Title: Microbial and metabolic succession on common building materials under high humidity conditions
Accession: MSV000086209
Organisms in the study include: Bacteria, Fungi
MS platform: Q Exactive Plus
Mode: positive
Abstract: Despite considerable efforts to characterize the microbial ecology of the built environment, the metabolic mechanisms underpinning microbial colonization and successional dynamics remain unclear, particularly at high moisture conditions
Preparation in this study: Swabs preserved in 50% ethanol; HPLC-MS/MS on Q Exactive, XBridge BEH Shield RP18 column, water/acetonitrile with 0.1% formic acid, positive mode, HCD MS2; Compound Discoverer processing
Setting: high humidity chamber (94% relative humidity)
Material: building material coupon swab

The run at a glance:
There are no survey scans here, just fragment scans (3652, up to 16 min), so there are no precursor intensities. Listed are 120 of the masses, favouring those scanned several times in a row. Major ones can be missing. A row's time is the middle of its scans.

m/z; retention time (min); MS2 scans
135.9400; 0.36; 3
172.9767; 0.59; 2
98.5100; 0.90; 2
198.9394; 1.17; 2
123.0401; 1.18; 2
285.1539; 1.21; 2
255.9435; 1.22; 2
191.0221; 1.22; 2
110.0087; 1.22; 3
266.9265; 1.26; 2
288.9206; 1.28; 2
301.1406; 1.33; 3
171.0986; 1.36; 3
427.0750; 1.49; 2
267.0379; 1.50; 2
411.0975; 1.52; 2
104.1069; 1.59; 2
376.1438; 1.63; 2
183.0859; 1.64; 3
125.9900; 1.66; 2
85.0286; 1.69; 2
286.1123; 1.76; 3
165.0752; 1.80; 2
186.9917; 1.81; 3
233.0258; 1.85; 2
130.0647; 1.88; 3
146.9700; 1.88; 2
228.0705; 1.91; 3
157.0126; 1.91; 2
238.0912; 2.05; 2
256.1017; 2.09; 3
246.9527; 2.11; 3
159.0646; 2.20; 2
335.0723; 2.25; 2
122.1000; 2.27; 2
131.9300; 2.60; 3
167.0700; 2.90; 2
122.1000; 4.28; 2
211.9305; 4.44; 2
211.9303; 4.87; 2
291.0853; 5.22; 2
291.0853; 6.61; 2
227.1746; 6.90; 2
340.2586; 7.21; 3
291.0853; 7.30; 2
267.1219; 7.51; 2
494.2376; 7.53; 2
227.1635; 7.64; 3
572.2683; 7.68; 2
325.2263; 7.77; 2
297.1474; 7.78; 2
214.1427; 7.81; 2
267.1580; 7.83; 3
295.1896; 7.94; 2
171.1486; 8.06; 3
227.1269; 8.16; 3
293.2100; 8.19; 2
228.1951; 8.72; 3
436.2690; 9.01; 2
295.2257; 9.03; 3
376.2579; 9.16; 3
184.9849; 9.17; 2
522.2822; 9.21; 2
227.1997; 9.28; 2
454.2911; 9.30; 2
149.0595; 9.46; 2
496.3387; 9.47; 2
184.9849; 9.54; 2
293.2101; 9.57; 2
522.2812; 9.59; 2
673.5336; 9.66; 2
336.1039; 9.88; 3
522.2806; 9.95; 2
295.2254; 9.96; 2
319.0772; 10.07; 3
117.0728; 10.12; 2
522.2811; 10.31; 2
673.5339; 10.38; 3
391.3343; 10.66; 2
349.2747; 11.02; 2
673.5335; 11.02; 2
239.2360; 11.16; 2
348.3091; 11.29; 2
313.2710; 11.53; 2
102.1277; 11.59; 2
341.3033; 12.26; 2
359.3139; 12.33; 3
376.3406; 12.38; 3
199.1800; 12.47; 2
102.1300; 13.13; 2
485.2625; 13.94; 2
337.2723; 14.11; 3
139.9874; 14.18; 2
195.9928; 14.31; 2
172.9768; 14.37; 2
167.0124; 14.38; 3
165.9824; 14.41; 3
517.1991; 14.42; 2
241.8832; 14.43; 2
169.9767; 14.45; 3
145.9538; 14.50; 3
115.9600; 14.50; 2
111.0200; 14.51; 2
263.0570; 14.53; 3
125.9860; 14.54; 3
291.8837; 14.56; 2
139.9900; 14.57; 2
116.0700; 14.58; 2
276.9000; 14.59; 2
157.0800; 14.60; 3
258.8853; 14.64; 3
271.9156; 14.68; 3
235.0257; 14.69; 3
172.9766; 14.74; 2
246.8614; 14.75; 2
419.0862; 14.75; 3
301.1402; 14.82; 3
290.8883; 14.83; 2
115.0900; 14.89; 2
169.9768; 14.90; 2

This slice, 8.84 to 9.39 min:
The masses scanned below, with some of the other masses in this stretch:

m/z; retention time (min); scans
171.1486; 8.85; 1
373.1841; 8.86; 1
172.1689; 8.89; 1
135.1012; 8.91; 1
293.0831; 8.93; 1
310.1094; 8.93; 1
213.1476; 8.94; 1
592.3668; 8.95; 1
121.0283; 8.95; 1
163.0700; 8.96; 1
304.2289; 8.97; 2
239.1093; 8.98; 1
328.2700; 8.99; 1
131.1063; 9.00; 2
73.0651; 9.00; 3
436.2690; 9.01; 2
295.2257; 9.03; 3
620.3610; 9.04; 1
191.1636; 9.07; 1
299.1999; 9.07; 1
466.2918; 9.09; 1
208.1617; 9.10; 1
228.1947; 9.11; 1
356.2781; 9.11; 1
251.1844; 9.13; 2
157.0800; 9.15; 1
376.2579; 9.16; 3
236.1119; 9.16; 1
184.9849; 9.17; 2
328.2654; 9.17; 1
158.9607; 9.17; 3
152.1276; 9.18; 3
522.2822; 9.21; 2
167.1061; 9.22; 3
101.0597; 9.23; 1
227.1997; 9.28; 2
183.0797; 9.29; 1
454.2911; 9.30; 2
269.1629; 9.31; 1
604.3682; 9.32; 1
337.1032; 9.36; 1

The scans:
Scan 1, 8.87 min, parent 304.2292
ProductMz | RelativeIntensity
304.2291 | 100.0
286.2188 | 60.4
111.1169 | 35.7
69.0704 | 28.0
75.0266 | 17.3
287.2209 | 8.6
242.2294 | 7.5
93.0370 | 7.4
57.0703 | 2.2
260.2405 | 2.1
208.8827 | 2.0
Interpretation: Neutral losses: H2O to 286.2188. Candidate ion formulas, none certain: C16H34NO2S+ 0.60. Top candidate: [M+H]+ of C16H33NO2S. Under C16H34NO2S+: peaks explained: 286.2188 C16H32NOS+, 111.1169 C8H15+, 93.0370 C3H9OS+, 75.0266 C3H7S+, 69.0704 C5H9+. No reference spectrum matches.

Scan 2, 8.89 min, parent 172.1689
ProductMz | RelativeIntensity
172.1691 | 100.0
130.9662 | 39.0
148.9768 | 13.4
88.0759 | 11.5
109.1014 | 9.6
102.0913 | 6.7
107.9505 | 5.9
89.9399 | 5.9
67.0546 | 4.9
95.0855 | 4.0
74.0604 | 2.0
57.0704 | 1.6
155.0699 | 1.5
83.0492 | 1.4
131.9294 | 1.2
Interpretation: C10H22NO+; most likely C10H21NO as [M+H]+. No structure assigned.

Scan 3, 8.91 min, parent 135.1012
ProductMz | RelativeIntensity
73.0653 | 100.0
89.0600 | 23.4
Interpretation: [M+H]+ of C6H14O3, probably 2-(2-Ethoxyethoxy)ethanol, CCOCCOCCO. Class: Organooxygen compounds.
Assigned peaks:
- 73.0653 C4H9O+ (C2H6O2 lost)
- 89.0600 C4H9O2+ (C2H6O lost)
Candidates for C6H14O3 [M+H]+, with the chance of each:
- 2-(2-Ethoxyethoxy)ethanol, CCOCCOCCO (80%)
- other (20%)

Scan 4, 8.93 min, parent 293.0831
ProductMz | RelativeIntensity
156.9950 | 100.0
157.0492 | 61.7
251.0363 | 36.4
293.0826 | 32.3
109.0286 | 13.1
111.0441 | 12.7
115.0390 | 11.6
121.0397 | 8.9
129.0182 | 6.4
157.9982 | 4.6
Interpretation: [M+H]+ of C15H16O4S, probably 4-((4-Isopropoxyphenyl)sulfonyl)phenol, CC(C)Oc1ccc(S(=O)(=O)c2ccc(O)cc2)cc1. Class: Benzene and substituted derivatives.
Assigned peaks:
- 109.0286 C6H5O2+
- 111.0441 C6H7O2+
- 115.0390 C5H7O3+
- 129.0182 C5H5O4+
- 156.9950 C6H5O3S+
- 157.0492 C7H9O4+
- 251.0363 C12H11O4S+ (C3H6 lost)
- 293.0826 precursor
Candidates for C15H16O4S [M+H]+, with the chance of each:
- 4-((4-Isopropoxyphenyl)sulfonyl)phenol, CC(C)Oc1ccc(S(=O)(=O)c2ccc(O)cc2)cc1 (86%)
- other (14%)

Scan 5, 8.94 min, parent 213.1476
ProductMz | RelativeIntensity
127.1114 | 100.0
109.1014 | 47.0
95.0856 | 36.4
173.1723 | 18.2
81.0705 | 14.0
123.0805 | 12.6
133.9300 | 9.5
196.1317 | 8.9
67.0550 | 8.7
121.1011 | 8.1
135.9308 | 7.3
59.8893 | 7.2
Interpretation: C12H21O3+; most likely C12H20O3 as [M+H]+. No structure assigned.
Assigned peaks:
- 67.0550 C5H7+
- 81.0705 C6H9+
- 95.0856 C7H11+
- 109.1014 C8H13+
- 121.1011 C9H13+ (C3H8O3 lost)
- 123.0805 C8H11O+ (C4H10O2 lost)
- 127.1114 C8H15O+ (C4H6O2 lost)

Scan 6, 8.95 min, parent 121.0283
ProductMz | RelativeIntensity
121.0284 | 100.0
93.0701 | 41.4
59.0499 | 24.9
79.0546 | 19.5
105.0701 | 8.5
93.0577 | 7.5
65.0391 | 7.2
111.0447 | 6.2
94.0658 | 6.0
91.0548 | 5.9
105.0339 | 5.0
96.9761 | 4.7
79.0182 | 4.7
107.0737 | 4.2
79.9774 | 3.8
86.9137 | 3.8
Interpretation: Best ion formula, uncertain: C7H5O2+. A better scan would help confirm this.

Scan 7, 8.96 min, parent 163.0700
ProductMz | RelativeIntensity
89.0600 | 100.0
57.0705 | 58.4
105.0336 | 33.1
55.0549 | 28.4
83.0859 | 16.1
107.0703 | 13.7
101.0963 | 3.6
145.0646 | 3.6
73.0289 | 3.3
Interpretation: Low-mass fragments fit 107.0703 C4H11O3+, 89.0600 C4H9O2+. No formula scored well. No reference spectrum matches.

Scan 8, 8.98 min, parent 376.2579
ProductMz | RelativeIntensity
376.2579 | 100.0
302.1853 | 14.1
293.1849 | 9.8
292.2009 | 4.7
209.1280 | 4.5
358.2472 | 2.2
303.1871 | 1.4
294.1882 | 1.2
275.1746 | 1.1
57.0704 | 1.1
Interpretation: [M+H]+ of C21H33N3O3, probably CC(C)(C)C(=O)Nc1cc(NC(=O)C(C)(C)C)cc(NC(=O)C(C)(C)C)c1. Class: Benzene and substituted derivatives.
Assigned peaks:
- 57.0704 C4H9+
- 209.1280 C11H17N2O2+
- 275.1746 C16H23N2O2+
- 292.2009 C16H26N3O2+ (C5H8O lost)
- 293.1849 C16H25N2O3+ (C5H9N lost)
- 302.1853 C17H24N3O2+ (C4H10O lost)
- 358.2472 C21H32N3O2+ (H2O lost)
- 376.2579 precursor
Candidates for C21H33N3O3 [M+H]+, with the chance of each:
- CC(C)(C)C(=O)Nc1cc(NC(=O)C(C)(C)C)cc(NC(=O)C(C)(C)C)c1 (76%)
- other (24%)

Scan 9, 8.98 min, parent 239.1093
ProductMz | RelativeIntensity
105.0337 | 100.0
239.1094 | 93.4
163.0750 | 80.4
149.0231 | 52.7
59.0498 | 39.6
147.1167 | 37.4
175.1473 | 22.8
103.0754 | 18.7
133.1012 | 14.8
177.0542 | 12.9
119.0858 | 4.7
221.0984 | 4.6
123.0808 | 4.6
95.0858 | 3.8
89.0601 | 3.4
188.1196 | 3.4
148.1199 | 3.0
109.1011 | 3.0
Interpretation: Best ion formula, uncertain: C13H19O2S+.
Assigned peaks:
- 59.0498 C3H7O+
- 103.0754 C5H11O2+
- 105.0337 C7H5O+
- 119.0858 C9H11+
- 123.0808 C8H11O+
- 133.1012 C10H13+
- 147.1167 C11H15+ (C2H4O2S lost)
- 163.0750 C10H11O2+ (C3H8S lost)
- 175.1473 C13H19+ (O2S lost)
- 221.0984 C13H17OS+ (H2O lost)
- 239.1094 precursor

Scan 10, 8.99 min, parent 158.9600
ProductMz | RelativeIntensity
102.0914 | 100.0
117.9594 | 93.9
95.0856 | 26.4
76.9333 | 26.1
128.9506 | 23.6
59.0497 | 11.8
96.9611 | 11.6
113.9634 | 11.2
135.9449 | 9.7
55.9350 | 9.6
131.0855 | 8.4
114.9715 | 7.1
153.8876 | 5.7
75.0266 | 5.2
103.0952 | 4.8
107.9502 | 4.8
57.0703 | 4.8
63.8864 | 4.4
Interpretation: Likely inorganic or metal-containing ion.

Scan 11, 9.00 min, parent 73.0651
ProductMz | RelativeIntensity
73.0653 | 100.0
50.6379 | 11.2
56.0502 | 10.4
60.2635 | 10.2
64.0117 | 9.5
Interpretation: Ion formula C4H9O+; adduct and structure open. A better scan would help confirm this.

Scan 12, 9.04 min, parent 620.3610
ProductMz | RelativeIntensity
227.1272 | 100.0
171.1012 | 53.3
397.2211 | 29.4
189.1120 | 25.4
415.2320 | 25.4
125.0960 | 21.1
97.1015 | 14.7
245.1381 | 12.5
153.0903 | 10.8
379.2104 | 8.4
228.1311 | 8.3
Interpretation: Best ion formula, uncertain: C30H54NO12+.
Assigned peaks:
- 97.1015 C7H13+
- 125.0960 C8H13O+
- 153.0903 C9H13O2+
- 171.1012 C9H15O3+
- 189.1120 C9H17O4+
- 227.1272 C12H19O4+
- 245.1381 C12H21O5+
- 397.2211 C21H33O7+
- 415.2320 C21H35O8+

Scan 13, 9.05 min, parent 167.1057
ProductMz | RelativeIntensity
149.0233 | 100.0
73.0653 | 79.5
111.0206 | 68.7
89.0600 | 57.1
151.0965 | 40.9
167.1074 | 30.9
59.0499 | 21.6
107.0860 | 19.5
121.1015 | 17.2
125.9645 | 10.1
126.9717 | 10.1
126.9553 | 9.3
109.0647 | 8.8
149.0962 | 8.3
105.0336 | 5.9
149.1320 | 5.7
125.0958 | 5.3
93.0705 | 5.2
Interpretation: Ion formula C10H15O2+; adduct and structure open.

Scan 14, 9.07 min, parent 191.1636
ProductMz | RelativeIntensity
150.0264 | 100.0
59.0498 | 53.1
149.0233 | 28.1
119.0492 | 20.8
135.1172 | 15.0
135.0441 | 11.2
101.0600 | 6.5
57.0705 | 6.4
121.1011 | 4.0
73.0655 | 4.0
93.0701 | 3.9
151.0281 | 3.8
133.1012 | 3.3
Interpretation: Best ion formula, uncertain: C10H23O3+. Some main peaks are unassigned, so the spectrum may be mixed.

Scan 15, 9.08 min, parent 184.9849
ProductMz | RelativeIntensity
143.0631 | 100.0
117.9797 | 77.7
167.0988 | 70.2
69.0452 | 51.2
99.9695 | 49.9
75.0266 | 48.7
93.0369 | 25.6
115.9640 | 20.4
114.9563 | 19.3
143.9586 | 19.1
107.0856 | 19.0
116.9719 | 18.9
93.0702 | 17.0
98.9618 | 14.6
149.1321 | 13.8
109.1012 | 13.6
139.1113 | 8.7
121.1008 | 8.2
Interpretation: No formula scored well. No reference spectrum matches.

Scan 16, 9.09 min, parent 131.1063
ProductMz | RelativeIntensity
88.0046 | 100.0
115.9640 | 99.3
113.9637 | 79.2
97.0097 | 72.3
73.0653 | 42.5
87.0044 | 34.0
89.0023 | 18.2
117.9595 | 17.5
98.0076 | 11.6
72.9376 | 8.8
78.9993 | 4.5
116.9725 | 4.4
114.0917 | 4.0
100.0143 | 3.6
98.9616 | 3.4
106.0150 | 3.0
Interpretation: C7H15O2+; most likely C7H14O2 as [M+H]+. No structure assigned. Some main peaks are unassigned, so the spectrum may be mixed.

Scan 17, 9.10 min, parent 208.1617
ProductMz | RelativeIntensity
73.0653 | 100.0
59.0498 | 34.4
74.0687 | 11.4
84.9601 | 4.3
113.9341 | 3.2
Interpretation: C10H23O4+; most likely C10H22O4 as [M+H]+. No structure assigned. Class: Organooxygen compounds. What was isolated is the M+1 isotope of that ion.

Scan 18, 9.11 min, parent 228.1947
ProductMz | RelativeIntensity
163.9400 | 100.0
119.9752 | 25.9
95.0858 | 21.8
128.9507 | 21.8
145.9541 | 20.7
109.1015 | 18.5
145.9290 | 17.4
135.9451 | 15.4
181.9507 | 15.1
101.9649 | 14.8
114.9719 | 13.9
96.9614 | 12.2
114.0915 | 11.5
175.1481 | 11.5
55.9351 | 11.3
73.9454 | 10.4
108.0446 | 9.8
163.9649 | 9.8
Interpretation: Ion formula C13H26NO2+; adduct and structure open. Some main peaks are unassigned, so the spectrum may be mixed.

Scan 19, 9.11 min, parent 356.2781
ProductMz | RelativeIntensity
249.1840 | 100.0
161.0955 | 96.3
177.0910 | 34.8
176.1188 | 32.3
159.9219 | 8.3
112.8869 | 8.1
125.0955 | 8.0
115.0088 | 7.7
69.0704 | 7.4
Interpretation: Best ion formula, uncertain: C20H38NO4+.
Assigned peaks:
- 69.0704 C5H9+
- 125.0955 C8H13O+
- 161.0955 C11H13O+
- 176.1188 C12H16O+•
- 177.0910 C11H13O2+

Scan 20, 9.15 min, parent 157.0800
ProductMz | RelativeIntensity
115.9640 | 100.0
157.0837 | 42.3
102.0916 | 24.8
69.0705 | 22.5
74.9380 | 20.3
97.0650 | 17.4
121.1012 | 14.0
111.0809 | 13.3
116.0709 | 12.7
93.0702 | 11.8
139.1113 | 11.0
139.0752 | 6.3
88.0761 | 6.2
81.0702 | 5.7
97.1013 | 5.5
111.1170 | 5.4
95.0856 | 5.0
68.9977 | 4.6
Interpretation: Low-mass fragments fit 97.1013 C7H13+, 93.0702 C7H9+, 81.0702 C6H9+, 69.0705 C5H9+. No formula scored well. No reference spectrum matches.

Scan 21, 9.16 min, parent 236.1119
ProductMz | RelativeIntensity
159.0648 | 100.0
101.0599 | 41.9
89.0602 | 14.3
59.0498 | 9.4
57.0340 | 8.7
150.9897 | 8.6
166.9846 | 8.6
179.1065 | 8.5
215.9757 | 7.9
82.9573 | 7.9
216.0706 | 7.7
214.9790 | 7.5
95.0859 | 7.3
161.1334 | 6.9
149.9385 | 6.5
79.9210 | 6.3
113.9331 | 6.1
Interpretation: C9H18NO6+; most likely C9H14O6 as [M+NH4]+. No structure assigned. A better scan would help confirm this.
Assigned peaks:
- 57.0340 C3H5O+
- 59.0498 C3H7O+
- 89.0602 C4H9O2+
- 95.0859 C7H11+
- 101.0599 C5H9O2+
- 159.0648 C7H11O4+ (C2H7NO2 lost)
Candidates for C9H14O6 [M+NH4]+, with the chance of each:
- triacetin, CC(=O)OCC(COC(C)=O)OC(C)=O (21%)
- 1,1-diacetyloxypropan-2-yl acetate, CC(=O)OC(C)C(OC(C)=O)OC(C)=O (21%)
- other (58%)

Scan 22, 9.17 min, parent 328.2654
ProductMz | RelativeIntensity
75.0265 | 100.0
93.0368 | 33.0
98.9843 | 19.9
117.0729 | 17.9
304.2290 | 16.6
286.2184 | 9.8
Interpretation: Candidate ion formulas, none certain: C19H38NOS+ 0.22. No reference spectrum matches.

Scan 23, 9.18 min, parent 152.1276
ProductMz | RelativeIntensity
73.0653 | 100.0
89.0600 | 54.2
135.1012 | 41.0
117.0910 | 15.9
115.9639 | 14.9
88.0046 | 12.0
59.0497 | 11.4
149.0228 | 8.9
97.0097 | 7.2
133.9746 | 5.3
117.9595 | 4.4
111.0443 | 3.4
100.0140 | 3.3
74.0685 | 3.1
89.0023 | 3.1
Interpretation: Tentatively 2-(2-Ethoxyethoxy)ethanol, CCOCCOCCO (C6H14O3, [M+NH4]+). Class: Organooxygen compounds.
Assigned peaks:
- 59.0497 C3H7O+
- 73.0653 C4H9O+
- 89.0600 C4H9O2+
- 117.0910 C6H13O2+ (H2O + NH3 lost)
- 135.1012 C6H15O3+ (NH3 lost)
Candidates for C6H14O3 [M+NH4]+, with the chance of each:
- 2-(2-Ethoxyethoxy)ethanol, CCOCCOCCO (65%)
- other (35%)

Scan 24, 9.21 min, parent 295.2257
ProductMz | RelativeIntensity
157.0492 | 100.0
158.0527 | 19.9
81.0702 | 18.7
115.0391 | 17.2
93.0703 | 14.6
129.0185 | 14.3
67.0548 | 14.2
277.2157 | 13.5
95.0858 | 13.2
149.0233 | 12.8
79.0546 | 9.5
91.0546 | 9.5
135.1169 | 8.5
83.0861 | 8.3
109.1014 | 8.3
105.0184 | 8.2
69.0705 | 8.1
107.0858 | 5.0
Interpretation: Ion formula C18H31O3+; adduct and structure open. A better scan would help confirm this. Some main peaks are unassigned, so the spectrum may be mixed.

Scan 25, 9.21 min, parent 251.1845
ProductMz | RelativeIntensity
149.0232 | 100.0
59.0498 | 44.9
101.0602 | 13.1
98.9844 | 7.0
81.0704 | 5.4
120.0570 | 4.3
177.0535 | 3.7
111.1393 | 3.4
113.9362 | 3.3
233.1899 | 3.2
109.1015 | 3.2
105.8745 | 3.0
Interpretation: Low-mass fragments fit 81.0704 C6H9+, 59.0498 C3H7O+. No formula scored well. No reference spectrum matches.

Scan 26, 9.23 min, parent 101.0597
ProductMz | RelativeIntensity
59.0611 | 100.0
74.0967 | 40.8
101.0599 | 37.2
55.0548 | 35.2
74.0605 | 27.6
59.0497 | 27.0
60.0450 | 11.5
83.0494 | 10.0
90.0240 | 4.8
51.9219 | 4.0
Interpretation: Ion formula C5H9O2+; adduct and structure open. Some main peaks are unassigned, so the spectrum may be mixed.

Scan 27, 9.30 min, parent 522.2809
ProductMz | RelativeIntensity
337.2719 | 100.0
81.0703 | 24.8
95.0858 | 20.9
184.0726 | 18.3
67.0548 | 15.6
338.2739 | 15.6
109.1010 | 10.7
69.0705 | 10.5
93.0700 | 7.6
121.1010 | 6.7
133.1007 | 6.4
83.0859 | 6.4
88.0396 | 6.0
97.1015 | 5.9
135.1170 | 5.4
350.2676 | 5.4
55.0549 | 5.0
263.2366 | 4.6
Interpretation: A weak lead: LPS 18:2, C24H44NO9P, [M+H]+.
Assigned peaks:
- 55.0549 C4H7+
- 67.0548 C5H7+
- 69.0705 C5H9+
- 81.0703 C6H9+
- 83.0859 C6H11+
- 88.0396 C3H6NO2+
- 93.0700 C7H9+
- 95.0858 C7H11+
- 97.1015 C7H13+
- 109.1010 C8H13+
- 121.1010 C9H13+
- 133.1007 C10H13+
- 135.1170 C10H15+
- 184.0726 C5H15NO4P+
- 263.2366 C18H31O+
- 337.2719 C21H37O3+
- 350.2676 C21H36NO3+

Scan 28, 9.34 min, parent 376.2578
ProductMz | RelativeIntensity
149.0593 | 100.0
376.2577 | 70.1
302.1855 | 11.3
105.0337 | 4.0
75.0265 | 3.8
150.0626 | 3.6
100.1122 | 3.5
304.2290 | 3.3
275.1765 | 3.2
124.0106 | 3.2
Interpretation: C21H34N3O3+; most likely C21H33N3O3 as [M+H]+. No structure assigned. A better scan would help confirm this.
Assigned peaks:
- 105.0337 C7H5O+
- 149.0593 C9H9O2+
- 302.1855 C17H24N3O2+ (C4H10O lost)
- 376.2577 precursor
Candidates for C21H33N3O3 [M+H]+, with the chance of each:
- CC(C)(C)C(=O)Nc1cc(NC(=O)C(C)(C)C)cc(NC(=O)C(C)(C)C)c1 (45%)
- other (55%)

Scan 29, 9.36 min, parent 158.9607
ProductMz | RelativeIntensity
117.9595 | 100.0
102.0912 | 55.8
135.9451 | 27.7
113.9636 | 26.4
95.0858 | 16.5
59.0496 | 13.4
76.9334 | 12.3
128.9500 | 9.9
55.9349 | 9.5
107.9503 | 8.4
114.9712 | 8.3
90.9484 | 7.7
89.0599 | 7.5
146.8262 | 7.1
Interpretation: Likely inorganic or metal-containing ion.

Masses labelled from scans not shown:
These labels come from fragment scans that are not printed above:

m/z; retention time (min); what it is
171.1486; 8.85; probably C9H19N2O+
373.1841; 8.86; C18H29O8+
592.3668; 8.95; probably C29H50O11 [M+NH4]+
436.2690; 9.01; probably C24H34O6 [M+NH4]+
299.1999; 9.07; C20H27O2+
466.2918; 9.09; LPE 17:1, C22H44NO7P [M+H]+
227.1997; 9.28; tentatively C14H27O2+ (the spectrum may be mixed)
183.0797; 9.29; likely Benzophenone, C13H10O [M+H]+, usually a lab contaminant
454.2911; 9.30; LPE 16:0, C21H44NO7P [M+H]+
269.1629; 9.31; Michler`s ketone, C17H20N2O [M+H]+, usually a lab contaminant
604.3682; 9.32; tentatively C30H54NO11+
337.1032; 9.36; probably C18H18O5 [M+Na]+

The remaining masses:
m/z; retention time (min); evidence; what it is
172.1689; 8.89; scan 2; probably C10H21NO [M+H]+
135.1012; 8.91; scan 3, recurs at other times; likely 2-(2-Ethoxyethoxy)ethanol, C6H14O3 [M+H]+, usually a lab contaminant (perhaps background, or a peak's tail)
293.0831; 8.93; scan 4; likely 4-((4-Isopropoxyphenyl)sulfonyl)phenol, C15H16O4S [M+H]+, usually a lab contaminant
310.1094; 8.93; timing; probably [M+NH4]+ of the molecule that gives 293.0831 (likely 4-((4-Isopropoxyphenyl)sulfonyl)phenol), usually a lab contaminant
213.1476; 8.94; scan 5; probably C12H20O3 [M+H]+
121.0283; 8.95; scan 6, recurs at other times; tentatively C7H5O2+ (perhaps background, or a peak's tail)
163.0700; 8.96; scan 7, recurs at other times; not assigned (perhaps background, or a peak's tail)
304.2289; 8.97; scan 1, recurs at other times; not assigned (perhaps background, or a peak's tail)
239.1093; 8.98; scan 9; tentatively C13H19O2S+
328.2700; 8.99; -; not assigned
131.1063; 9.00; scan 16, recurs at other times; probably C7H14O2 [M+H]+ (the spectrum may be mixed) (perhaps background, or a peak's tail)
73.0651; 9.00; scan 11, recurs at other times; probably C4H9O+ (perhaps background, or a peak's tail)
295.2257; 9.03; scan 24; probably C18H31O3+ (the spectrum may be mixed)
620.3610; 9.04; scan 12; tentatively C30H54NO12+
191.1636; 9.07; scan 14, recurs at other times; tentatively C10H23O3+ (the spectrum may be mixed) (perhaps background, or a peak's tail)
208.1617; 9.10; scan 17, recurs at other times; perhaps an isotope peak of C10H23O4+ (perhaps background, or a peak's tail)
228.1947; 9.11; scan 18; probably C13H26NO2+ (the spectrum may be mixed)
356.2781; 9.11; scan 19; tentatively C20H38NO4+
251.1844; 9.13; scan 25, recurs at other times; not assigned (perhaps background, or a peak's tail)
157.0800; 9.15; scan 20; not assigned
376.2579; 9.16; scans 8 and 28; likely CC(C)(C)C(=O)Nc1cc(NC(=O)C(C)(C)C)cc(NC(=O)C(C)(C)C)c1, C21H33N3O3 [M+H]+, usually a lab contaminant
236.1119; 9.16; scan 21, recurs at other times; probably C9H14O6 [M+NH4]+ (perhaps background, or a peak's tail)
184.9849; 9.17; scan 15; not assigned
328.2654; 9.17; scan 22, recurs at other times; not assigned (perhaps background, or a peak's tail)
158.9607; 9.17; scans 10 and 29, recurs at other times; probably an inorganic or metal-containing ion (perhaps background, or a peak's tail)
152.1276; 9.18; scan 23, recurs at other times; tentatively 2-(2-Ethoxyethoxy)ethanol, C6H14O3 [M+NH4]+, usually a lab contaminant (perhaps background, or a peak's tail)
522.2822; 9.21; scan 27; tentatively LPS 18:2, C24H44NO9P [M+H]+
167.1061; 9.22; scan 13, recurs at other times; probably C10H15O2+ (perhaps background, or a peak's tail)
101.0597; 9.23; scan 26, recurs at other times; probably C5H9O2+ (the spectrum may be mixed) (perhaps background, or a peak's tail)

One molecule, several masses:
- At 8.93 min, 2 masses probably come from one molecule, likely 4-((4-Isopropoxyphenyl)sulfonyl)phenol (C15H16O4S), usually a lab contaminant: 293.0831 [M+H]+ and 310.1094 [M+NH4]+.